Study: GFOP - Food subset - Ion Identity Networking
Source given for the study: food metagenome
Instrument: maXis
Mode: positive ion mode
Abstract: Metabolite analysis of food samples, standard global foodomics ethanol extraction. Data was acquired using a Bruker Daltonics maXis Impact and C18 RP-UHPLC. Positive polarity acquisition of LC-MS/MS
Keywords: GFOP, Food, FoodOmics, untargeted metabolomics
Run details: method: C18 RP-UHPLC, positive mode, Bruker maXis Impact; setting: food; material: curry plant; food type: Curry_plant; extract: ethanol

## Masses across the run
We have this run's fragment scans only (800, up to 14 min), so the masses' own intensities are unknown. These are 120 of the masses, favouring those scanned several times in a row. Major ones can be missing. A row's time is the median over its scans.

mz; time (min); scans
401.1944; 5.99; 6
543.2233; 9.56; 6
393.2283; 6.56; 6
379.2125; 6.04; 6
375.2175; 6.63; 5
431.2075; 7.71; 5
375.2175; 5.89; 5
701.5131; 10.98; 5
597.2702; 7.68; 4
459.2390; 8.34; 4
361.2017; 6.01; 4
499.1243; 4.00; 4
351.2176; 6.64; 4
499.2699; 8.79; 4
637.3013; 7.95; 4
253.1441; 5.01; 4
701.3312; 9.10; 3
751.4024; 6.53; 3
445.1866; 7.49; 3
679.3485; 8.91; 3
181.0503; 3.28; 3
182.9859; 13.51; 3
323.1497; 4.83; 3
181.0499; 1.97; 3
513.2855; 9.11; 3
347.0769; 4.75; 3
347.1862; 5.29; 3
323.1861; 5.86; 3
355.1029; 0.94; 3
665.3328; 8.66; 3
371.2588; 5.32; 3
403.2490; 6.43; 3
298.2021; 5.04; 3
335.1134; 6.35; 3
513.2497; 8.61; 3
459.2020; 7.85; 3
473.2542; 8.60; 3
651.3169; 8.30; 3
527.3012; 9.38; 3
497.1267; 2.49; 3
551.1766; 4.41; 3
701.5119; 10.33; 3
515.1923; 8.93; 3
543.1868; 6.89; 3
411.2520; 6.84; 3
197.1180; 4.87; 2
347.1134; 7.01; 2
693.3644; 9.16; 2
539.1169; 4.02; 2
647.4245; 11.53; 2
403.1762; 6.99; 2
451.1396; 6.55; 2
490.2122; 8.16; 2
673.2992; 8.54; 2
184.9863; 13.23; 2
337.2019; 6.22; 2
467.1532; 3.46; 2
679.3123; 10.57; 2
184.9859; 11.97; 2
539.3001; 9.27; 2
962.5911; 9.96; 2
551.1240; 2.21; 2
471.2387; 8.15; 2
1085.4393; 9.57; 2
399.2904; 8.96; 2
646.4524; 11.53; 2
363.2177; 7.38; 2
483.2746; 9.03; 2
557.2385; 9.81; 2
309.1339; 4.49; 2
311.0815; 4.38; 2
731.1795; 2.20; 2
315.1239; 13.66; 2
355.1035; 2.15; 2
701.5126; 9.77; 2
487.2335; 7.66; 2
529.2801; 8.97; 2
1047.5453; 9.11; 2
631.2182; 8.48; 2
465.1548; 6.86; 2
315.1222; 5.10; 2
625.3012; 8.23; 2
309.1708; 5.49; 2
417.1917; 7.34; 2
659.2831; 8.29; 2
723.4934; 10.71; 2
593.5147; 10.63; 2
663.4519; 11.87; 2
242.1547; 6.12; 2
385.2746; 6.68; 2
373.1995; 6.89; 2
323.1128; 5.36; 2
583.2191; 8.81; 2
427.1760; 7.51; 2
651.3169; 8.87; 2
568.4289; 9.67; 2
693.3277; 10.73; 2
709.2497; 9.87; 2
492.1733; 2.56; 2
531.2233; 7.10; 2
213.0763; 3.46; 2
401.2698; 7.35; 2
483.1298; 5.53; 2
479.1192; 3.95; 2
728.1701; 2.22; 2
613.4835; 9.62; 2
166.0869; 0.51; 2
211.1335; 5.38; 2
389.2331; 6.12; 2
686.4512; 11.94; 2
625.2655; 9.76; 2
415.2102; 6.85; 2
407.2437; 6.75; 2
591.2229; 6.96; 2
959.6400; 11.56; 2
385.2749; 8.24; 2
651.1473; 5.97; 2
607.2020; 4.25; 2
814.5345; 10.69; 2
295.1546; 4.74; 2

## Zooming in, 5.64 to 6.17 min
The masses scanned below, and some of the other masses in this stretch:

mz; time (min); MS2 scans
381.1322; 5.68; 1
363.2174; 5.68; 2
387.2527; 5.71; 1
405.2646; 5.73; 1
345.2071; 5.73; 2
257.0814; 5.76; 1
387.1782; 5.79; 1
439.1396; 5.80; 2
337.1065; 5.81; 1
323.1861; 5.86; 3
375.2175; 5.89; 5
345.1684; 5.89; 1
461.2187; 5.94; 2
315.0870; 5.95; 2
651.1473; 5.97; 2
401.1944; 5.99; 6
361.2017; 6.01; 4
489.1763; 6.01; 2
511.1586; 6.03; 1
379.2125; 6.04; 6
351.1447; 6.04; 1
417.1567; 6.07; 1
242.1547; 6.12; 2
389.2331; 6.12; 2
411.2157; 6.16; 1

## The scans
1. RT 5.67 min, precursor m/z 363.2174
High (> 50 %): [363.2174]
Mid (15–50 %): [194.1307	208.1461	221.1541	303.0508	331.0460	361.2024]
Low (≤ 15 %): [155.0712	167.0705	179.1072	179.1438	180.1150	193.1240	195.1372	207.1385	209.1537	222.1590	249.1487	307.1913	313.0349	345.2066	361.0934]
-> C21H31O5+; most likely C21H30O5 as [M+H]+. No structure assigned. (p = 0.97).
Assigned peaks:
- 363.2174 C21H31O5+ (precursor)
- 345.2066 C21H29O4+ loss of H2O
- 307.1913 C18H27O4+ loss of C3H4O
- 249.1487 C15H21O3+
- 221.1541 C14H21O2+
- 209.1537 C13H21O2+
- 208.1461 C13H20O2+•
- 207.1385 C13H19O2+
- 195.1372 C12H19O2+
- 194.1307 C12H18O2+•
- 180.1150 C11H16O2+•
- 179.1438 C12H19O+
- 179.1072 C11H15O2+

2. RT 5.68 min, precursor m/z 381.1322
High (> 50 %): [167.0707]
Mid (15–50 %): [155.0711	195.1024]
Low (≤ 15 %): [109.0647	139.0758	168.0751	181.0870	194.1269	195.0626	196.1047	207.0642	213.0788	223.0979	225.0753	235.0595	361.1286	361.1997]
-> Tentative composition C20H22NaO6+. (p = 0.61).
Assigned peaks:
- 225.0753 C11H13O5+
- 223.0979 C12H15O4+
- 207.0642 C9H12NaO4+
- 195.1024 C11H15O3+
- 195.0626 C8H12NaO4+
- 181.0870 C10H13O3+
- 139.0758 C8H11O2+
- 109.0647 C7H9O+

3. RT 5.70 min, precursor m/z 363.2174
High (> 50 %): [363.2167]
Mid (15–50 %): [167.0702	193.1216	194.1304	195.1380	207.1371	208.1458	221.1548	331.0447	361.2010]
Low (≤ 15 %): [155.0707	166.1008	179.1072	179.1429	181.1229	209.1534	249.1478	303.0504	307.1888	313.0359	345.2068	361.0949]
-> C21H31O5+; most likely C21H30O5 as [M+H]+. No structure assigned. (p = 0.97).
Assigned peaks:
- 363.2167 C21H31O5+ (precursor)
- 345.2068 C21H29O4+ loss of H2O
- 249.1478 C15H21O3+
- 221.1548 C14H21O2+
- 209.1534 C13H21O2+
- 208.1458 C13H20O2+•
- 195.1380 C12H19O2+
- 194.1304 C12H18O2+•
- 193.1216 C12H17O2+
- 181.1229 C11H17O2+
- 179.1429 C12H19O+
- 179.1072 C11H15O2+

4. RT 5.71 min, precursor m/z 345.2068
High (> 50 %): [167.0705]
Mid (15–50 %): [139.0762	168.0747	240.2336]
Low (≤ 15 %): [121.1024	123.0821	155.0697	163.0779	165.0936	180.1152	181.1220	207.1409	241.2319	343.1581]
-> Comes out with scan 1, and together they fit one molecule, C21H30O5, as [M+H]+ there and [M+H-H2O]+ here. So this ion is probably C21H29O4+.
Assigned peaks:
- 181.1220 C11H17O2+
- 180.1152 C11H16O2+•
- 139.0762 C8H11O2+

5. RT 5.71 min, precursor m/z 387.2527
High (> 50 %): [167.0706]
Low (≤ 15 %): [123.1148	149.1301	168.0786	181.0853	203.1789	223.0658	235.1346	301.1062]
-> Tentative composition C24H35O4+. (p = 0.81).
Assigned peaks:
- 235.1346 C14H19O3+
- 203.1789 C15H23+
- 181.0853 C10H13O3+

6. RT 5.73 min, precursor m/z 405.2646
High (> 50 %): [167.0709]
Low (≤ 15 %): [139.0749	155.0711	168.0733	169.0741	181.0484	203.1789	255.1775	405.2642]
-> The ion is C24H37O5+. (p = 0.90).
Assigned peaks:
- 405.2642 C24H37O5+ (precursor)
- 203.1789 C15H23+
- 139.0749 C8H11O2+
Structure candidates, most likely first:
- Antroquinonol P, COC1=C(OC)C(O)C(CC=C(C)CCC=C(C)CC(O)C=C(C)CO)C(C)C1=O as [M+H-H2O]+ (15%)
- CCCCc1ccc(COC2C(C(C)=O)OC3OC(C)(C)OC32)cc1CCCC as [M+H]+ (6%)
- none of these (79%)

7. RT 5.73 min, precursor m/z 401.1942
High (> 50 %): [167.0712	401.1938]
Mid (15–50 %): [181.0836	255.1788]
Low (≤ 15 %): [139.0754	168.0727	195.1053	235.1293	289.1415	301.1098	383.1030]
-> C21H30NaO6+; most likely C21H30O6 as [M+Na]+. No structure assigned. Another ion of the same compound would help confirm this. (p = 0.75).
Assigned peaks:
- 401.1938 C21H30NaO6+ (precursor)
- 289.1415 C15H22NaO4+
- 181.0836 C8H14NaO3+
- 139.0754 C8H11O2+

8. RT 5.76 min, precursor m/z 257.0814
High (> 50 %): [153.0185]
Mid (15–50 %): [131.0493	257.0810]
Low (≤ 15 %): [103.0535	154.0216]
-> C15H12O4, seen as [M+H]+. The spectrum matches Pinocembrin, O=C1CC(c2ccccc2)Oc2cc(O)cc(O)c21 (MSI level 2). No standard was run, so an isomer is possible. (Phenylpropanoids and polyketides > Flavonoids).
Assigned peaks:
- 257.0810 C15H13O4+ (precursor)
- 153.0185 C7H5O4+
- 131.0493 C9H7O+
- 103.0535 C8H7+

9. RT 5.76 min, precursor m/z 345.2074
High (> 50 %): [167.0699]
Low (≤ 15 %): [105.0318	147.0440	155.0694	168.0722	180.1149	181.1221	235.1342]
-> Appears at about the same time as scan 1, and the two masses fit one molecule, C21H30O5, as [M+H]+ there and [M+H-H2O]+ here. The ion is then C21H29O4+.
Assigned peaks:
- 235.1342 C14H19O3+
- 181.1221 C11H17O2+
- 180.1149 C11H16O2+•
- 147.0440 C9H7O2+

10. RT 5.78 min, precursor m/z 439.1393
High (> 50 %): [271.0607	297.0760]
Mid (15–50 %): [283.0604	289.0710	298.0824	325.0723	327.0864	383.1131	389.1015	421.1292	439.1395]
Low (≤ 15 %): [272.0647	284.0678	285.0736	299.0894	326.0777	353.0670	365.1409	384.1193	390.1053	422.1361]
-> C24H23O8+; most likely C24H22O8 as [M+H]+. No structure assigned. (p = 0.73).
Assigned peaks:
- 439.1395 C24H23O8+ (precursor)
- 422.1361 C24H22O7+•
- 421.1292 C24H21O7+ loss of H2O
- 389.1015 C23H17O6+
- 383.1131 C21H19O7+ loss of C3H4O
- 365.1409 C22H21O5+ loss of C2H2O3
- 353.0670 C19H13O7+ loss of C5H10O
- 327.0864 C18H15O6+
- 325.0723 C18H13O6+
- 298.0824 C17H14O5+•
- 297.0760 C17H13O5+
- 289.0710 C15H13O6+
- 284.0678 C16H12O5+•
- 283.0604 C16H11O5+
- 271.0607 C15H11O5+

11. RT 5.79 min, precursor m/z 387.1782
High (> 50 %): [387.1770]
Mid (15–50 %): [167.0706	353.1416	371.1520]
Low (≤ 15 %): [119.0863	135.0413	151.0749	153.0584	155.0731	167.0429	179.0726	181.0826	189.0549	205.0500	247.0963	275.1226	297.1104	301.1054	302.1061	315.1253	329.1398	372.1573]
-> Tentative composition C20H28NaO6+.

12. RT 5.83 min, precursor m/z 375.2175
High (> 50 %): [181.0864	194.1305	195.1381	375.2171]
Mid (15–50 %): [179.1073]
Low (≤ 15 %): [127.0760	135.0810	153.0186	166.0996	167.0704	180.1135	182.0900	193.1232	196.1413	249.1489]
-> C22H31O5+; most likely C22H30O5 as [M+H]+. No structure assigned. (p = 0.91).
Assigned peaks:
- 375.2171 C22H31O5+ (precursor)
- 249.1489 C15H21O3+
- 195.1381 C12H19O2+
- 194.1305 C12H18O2+•
- 193.1232 C12H17O2+
- 181.0864 C10H13O3+
- 179.1073 C11H15O2+
- 166.0996 C10H14O2+•
- 153.0186 C7H5O4+
- 135.0810 C9H11O+
- 127.0760 C7H11O2+
Structure candidates for C22H30O5 [M+H]+, most likely first:
- CCC1C(C)(c2oc(OC)c(C)c(=O)c2C)C2C3(C)C=C(C)C(OO3)C12C (8%)
- CCC1C(C)(c2oc(OC)c(C)c(=O)c2C)C2C3(C)OC3C3(C)OC3C12C (7%)
- none of these (85%)

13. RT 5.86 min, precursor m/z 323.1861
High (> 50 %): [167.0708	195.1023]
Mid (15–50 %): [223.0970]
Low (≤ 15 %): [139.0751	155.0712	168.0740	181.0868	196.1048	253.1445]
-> C18H27O5+; most likely C18H26O5 as [M+H]+. No structure assigned. (p = 0.87).
Assigned peaks:
- 253.1445 C14H21O4+ loss of C4H6O
- 223.0970 C12H15O4+
- 195.1023 C11H15O3+
- 181.0868 C10H13O3+
- 139.0751 C8H11O2+

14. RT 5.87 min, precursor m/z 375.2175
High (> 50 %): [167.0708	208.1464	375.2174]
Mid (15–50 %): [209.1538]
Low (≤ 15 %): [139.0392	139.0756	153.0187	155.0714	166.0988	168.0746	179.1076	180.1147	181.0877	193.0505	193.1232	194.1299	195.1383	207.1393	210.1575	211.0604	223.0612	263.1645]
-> C22H31O5+; most likely C22H30O5 as [M+H]+. No structure assigned. (p = 0.96).
Assigned peaks:
- 375.2174 C22H31O5+ (precursor)
- 263.1645 C16H23O3+
- 223.0612 C11H11O5+
- 211.0604 C10H11O5+
- 209.1538 C13H21O2+
- 208.1464 C13H20O2+•
- 207.1393 C13H19O2+
- 195.1383 C12H19O2+
- 194.1299 C12H18O2+•
- 193.1232 C12H17O2+
- 193.0505 C10H9O4+
- 180.1147 C11H16O2+•
- 179.1076 C11H15O2+
- 153.0187 C7H5O4+
- 139.0756 C8H11O2+
- 139.0392 C7H7O3+

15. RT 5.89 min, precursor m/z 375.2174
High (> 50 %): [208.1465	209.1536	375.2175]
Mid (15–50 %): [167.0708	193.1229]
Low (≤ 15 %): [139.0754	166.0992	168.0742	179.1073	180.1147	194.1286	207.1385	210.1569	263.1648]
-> C22H31O5+; most likely C22H30O5 as [M+H]+. No structure assigned. (p = 0.96).
Assigned peaks:
- 375.2175 C22H31O5+ (precursor)
- 263.1648 C16H23O3+
- 209.1536 C13H21O2+
- 208.1465 C13H20O2+•
- 207.1385 C13H19O2+
- 193.1229 C12H17O2+
- 180.1147 C11H16O2+•
- 179.1073 C11H15O2+
- 139.0754 C8H11O2+

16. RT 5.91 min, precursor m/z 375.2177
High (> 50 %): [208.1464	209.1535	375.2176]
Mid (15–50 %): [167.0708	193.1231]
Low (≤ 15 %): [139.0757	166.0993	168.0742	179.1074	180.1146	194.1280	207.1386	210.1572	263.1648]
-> C22H31O5+; most likely C22H30O5 as [M+H]+. No structure assigned. (p = 0.96).
Assigned peaks:
- 375.2176 C22H31O5+ (precursor)
- 263.1648 C16H23O3+
- 209.1535 C13H21O2+
- 208.1464 C13H20O2+•
- 207.1386 C13H19O2+
- 193.1231 C12H17O2+
- 180.1146 C11H16O2+•
- 179.1074 C11H15O2+
- 139.0757 C8H11O2+

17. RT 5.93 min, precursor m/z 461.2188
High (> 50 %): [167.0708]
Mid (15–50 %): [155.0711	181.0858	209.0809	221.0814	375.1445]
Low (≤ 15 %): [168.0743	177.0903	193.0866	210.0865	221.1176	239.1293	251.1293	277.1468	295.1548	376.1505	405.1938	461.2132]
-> C25H33O8+; most likely C25H32O8 as [M+H]+. No structure assigned. (p = 0.89).
Assigned peaks:
- 461.2132 C25H33O8+ (precursor)
- 405.1938 C22H29O7+ loss of C3H4O
- 375.1445 C20H23O7+ loss of C5H10O
- 295.1548 C16H23O5+
- 251.1293 C14H19O4+
- 239.1293 C13H19O4+
- 221.1176 C13H17O3+
- 221.0814 C12H13O4+
- 209.0809 C11H13O4+
- 193.0866 C11H13O3+
- 181.0858 C10H13O3+

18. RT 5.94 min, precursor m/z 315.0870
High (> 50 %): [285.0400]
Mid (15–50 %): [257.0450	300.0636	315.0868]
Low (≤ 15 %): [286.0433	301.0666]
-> The ion is C17H15O6+. (p = 1.00). Likely class: Flavonoids.
Assigned peaks:
- 315.0868 C17H15O6+ (precursor)
- 300.0636 C16H12O6+•
- 285.0400 C15H9O6+ loss of C2H6
- 257.0450 C14H9O5+ loss of C3H6O

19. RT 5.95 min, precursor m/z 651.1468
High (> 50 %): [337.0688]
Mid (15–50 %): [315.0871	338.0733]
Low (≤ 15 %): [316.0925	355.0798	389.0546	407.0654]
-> The ion is C34H28NaO12+. (p = 0.96). Likely class: Isoflavonoids.
Assigned peaks:
- 337.0688 C17H14NaO6+
- 315.0871 C17H15O6+

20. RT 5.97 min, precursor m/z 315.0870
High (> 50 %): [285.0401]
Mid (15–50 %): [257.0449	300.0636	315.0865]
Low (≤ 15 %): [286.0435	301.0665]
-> The ion is C17H15O6+. (p = 1.00). Likely class: Flavonoids.
Assigned peaks:
- 315.0865 C17H15O6+ (precursor)
- 300.0636 C16H12O6+•
- 285.0401 C15H9O6+ loss of C2H6
- 257.0449 C14H9O5+ loss of C3H6O

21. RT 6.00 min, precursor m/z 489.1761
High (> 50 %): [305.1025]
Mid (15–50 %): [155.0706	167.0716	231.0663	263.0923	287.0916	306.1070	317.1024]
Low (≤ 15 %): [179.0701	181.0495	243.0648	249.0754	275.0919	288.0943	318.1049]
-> C25H29O10+; most likely C25H28O10 as [M+H]+. No structure assigned. (p = 0.82).
Assigned peaks:
- 317.1024 C17H17O6+
- 305.1025 C16H17O6+
- 287.0916 C16H15O5+
- 275.0919 C15H15O5+
- 263.0923 C14H15O5+
- 249.0754 C13H13O5+
- 243.0648 C14H11O4+
- 231.0663 C13H11O4+
- 181.0495 C9H9O4+
- 179.0701 C10H11O3+

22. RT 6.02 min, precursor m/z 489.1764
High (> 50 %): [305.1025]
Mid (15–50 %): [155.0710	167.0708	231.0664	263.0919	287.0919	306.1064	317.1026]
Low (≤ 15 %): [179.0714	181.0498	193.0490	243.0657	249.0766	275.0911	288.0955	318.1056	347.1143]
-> C25H29O10+; most likely C25H28O10 as [M+H]+. No structure assigned. (p = 0.82).
Assigned peaks:
- 347.1143 C18H19O7+
- 317.1026 C17H17O6+
- 305.1025 C16H17O6+
- 287.0919 C16H15O5+
- 275.0911 C15H15O5+
- 263.0919 C14H15O5+
- 249.0766 C13H13O5+
- 243.0657 C14H11O4+
- 231.0664 C13H11O4+
- 193.0490 C10H9O4+
- 181.0498 C9H9O4+
- 179.0714 C10H11O3+

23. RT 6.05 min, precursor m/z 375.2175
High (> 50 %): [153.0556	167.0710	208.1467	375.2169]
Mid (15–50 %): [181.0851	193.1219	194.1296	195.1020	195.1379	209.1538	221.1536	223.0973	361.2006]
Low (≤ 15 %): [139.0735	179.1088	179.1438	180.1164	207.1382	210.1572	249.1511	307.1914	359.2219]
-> C22H31O5+; most likely C22H30O5 as [M+H]+. No structure assigned. (p = 0.95).
Assigned peaks:
- 375.2169 C22H31O5+ (precursor)
- 361.2006 C21H29O5+ loss of CH2
- 307.1914 C18H27O4+ loss of C4H4O
- 223.0973 C12H15O4+
- 221.1536 C14H21O2+
- 209.1538 C13H21O2+
- 208.1467 C13H20O2+•
- 207.1382 C13H19O2+
- 195.1379 C12H19O2+
- 195.1020 C11H15O3+
- 194.1296 C12H18O2+•
- 193.1219 C12H17O2+
- 179.1438 C12H19O+
- 153.0556 C8H9O3+

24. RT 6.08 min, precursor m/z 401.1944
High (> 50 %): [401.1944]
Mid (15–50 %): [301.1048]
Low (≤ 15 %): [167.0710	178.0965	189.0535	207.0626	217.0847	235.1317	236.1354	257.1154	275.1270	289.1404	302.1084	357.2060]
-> C21H30NaO6+; most likely C21H30O6 as [M+Na]+. No structure assigned. (p = 0.89).
Assigned peaks:
- 401.1944 C21H30NaO6+ (precursor)
- 357.2060 C20H30NaO4+ loss of CO2
- 301.1048 C15H18NaO5+
- 289.1404 C15H22NaO4+
- 257.1154 C14H18NaO3+
- 235.1317 C12H20NaO3+
- 217.0847 C11H14NaO3+
- 207.0626 C9H12NaO4+
- 189.0535 C9H10NaO3+

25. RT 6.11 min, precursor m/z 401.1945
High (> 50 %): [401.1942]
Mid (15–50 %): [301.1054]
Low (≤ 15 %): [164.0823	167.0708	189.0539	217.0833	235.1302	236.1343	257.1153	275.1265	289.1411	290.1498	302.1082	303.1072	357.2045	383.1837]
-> C21H30NaO6+; most likely C21H30O6 as [M+Na]+. No structure assigned. (p = 0.89).
Assigned peaks:
- 401.1942 C21H30NaO6+ (precursor)
- 383.1837 C21H28NaO5+ loss of H2O
- 357.2045 C20H30NaO4+ loss of CO2
- 301.1054 C15H18NaO5+
- 289.1411 C15H22NaO4+
- 275.1265 C14H20NaO4+
- 257.1153 C14H18NaO3+
- 235.1302 C12H20NaO3+
- 217.0833 C11H14NaO3+
- 189.0539 C11H9O3+

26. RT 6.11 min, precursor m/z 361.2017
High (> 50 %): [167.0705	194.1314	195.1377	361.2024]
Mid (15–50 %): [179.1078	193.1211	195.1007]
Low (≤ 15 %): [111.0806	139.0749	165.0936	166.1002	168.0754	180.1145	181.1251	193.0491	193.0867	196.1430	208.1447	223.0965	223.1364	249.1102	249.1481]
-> C21H29O5+; most likely C21H28O5 as [M+H]+. No structure assigned. (p = 0.87).
Assigned peaks:
- 361.2024 C21H29O5+ (precursor)
- 249.1481 C15H21O3+
- 223.0965 C12H15O4+
- 195.1377 C12H19O2+
- 194.1314 C12H18O2+•
- 193.0867 C11H13O3+
- 193.0491 C10H9O4+
- 179.1078 C11H15O2+
- 166.1002 C10H14O2+•
- 139.0749 C8H11O2+
- 111.0806 C7H11O+

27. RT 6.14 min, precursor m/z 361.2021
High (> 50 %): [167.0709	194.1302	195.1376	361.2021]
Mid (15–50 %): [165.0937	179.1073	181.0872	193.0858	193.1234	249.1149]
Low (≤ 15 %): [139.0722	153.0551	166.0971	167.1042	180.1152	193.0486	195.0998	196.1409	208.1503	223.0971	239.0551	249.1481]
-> C21H29O5+; most likely C21H28O5 as [M+H]+. No structure assigned. (p = 0.87).
Assigned peaks:
- 361.2021 C21H29O5+ (precursor)
- 249.1481 C15H21O3+
- 223.0971 C12H15O4+
- 195.1376 C12H19O2+
- 194.1302 C12H18O2+•
- 193.1234 C12H17O2+
- 193.0858 C11H13O3+
- 181.0872 C10H13O3+
- 180.1152 C11H16O2+•
- 179.1073 C11H15O2+
- 153.0551 C8H9O3+

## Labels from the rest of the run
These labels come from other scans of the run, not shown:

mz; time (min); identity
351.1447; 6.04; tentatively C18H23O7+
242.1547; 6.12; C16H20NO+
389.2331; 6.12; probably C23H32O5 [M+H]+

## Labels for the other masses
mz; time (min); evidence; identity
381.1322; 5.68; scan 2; tentatively C20H22NaO6+
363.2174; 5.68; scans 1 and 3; probably C21H30O5 [M+H]+
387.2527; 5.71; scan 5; tentatively C24H35O4+
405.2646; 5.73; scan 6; C24H37O5+
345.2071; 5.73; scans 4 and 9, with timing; probably [M+H-H2O]+ of the molecule that gives 363.2174 (C21H30O5)
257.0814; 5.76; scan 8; putatively Pinocembrin, C15H12O4 [M+H]+
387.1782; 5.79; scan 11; tentatively C20H28NaO6+
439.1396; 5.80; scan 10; probably C24H22O8 [M+H]+
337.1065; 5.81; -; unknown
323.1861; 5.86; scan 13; probably C18H26O5 [M+H]+
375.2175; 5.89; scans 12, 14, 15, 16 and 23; probably C22H30O5 [M+H]+
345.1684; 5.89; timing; probably [M+Na]+ of the molecule that gives 323.1861 (C18H26O5)
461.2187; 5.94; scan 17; probably C25H32O8 [M+H]+
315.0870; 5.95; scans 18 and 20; C17H15O6+
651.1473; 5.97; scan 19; C34H28NaO12+
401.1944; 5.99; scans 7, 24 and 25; probably C21H30O6 [M+Na]+
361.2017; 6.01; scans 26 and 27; probably C21H28O5 [M+H]+
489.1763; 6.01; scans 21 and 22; probably C25H28O10 [M+H]+
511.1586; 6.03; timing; probably [M+Na]+ of the molecule that gives 489.1763 (C25H28O10)
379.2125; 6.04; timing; probably [M+H]+ of the molecule that gives 401.1944 (C21H30O6)
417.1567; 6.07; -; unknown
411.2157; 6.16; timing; probably [M+Na]+ of the molecule that gives 389.2331 (C23H32O5)

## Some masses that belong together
- At 5.68 min, 2 masses probably come from one molecule, C21H30O5: 363.2174 [M+H]+ and 345.2071 [M+H-H2O]+.
- At 5.86 min, 2 masses probably come from one molecule, C18H26O5: 323.1861 [M+H]+ and 345.1684 [M+Na]+.
- At 5.99 min, 2 masses probably come from one molecule, C21H30O6: 401.1944 [M+Na]+ and 379.2125 [M+H]+.
- At 6.01 min, 2 masses probably come from one molecule, C25H28O10: 489.1763 [M+H]+ and 511.1586 [M+Na]+.
- At 6.12 min, 2 masses probably come from one molecule, C23H32O5: 389.2331 [M+H]+ and 411.2157 [M+Na]+.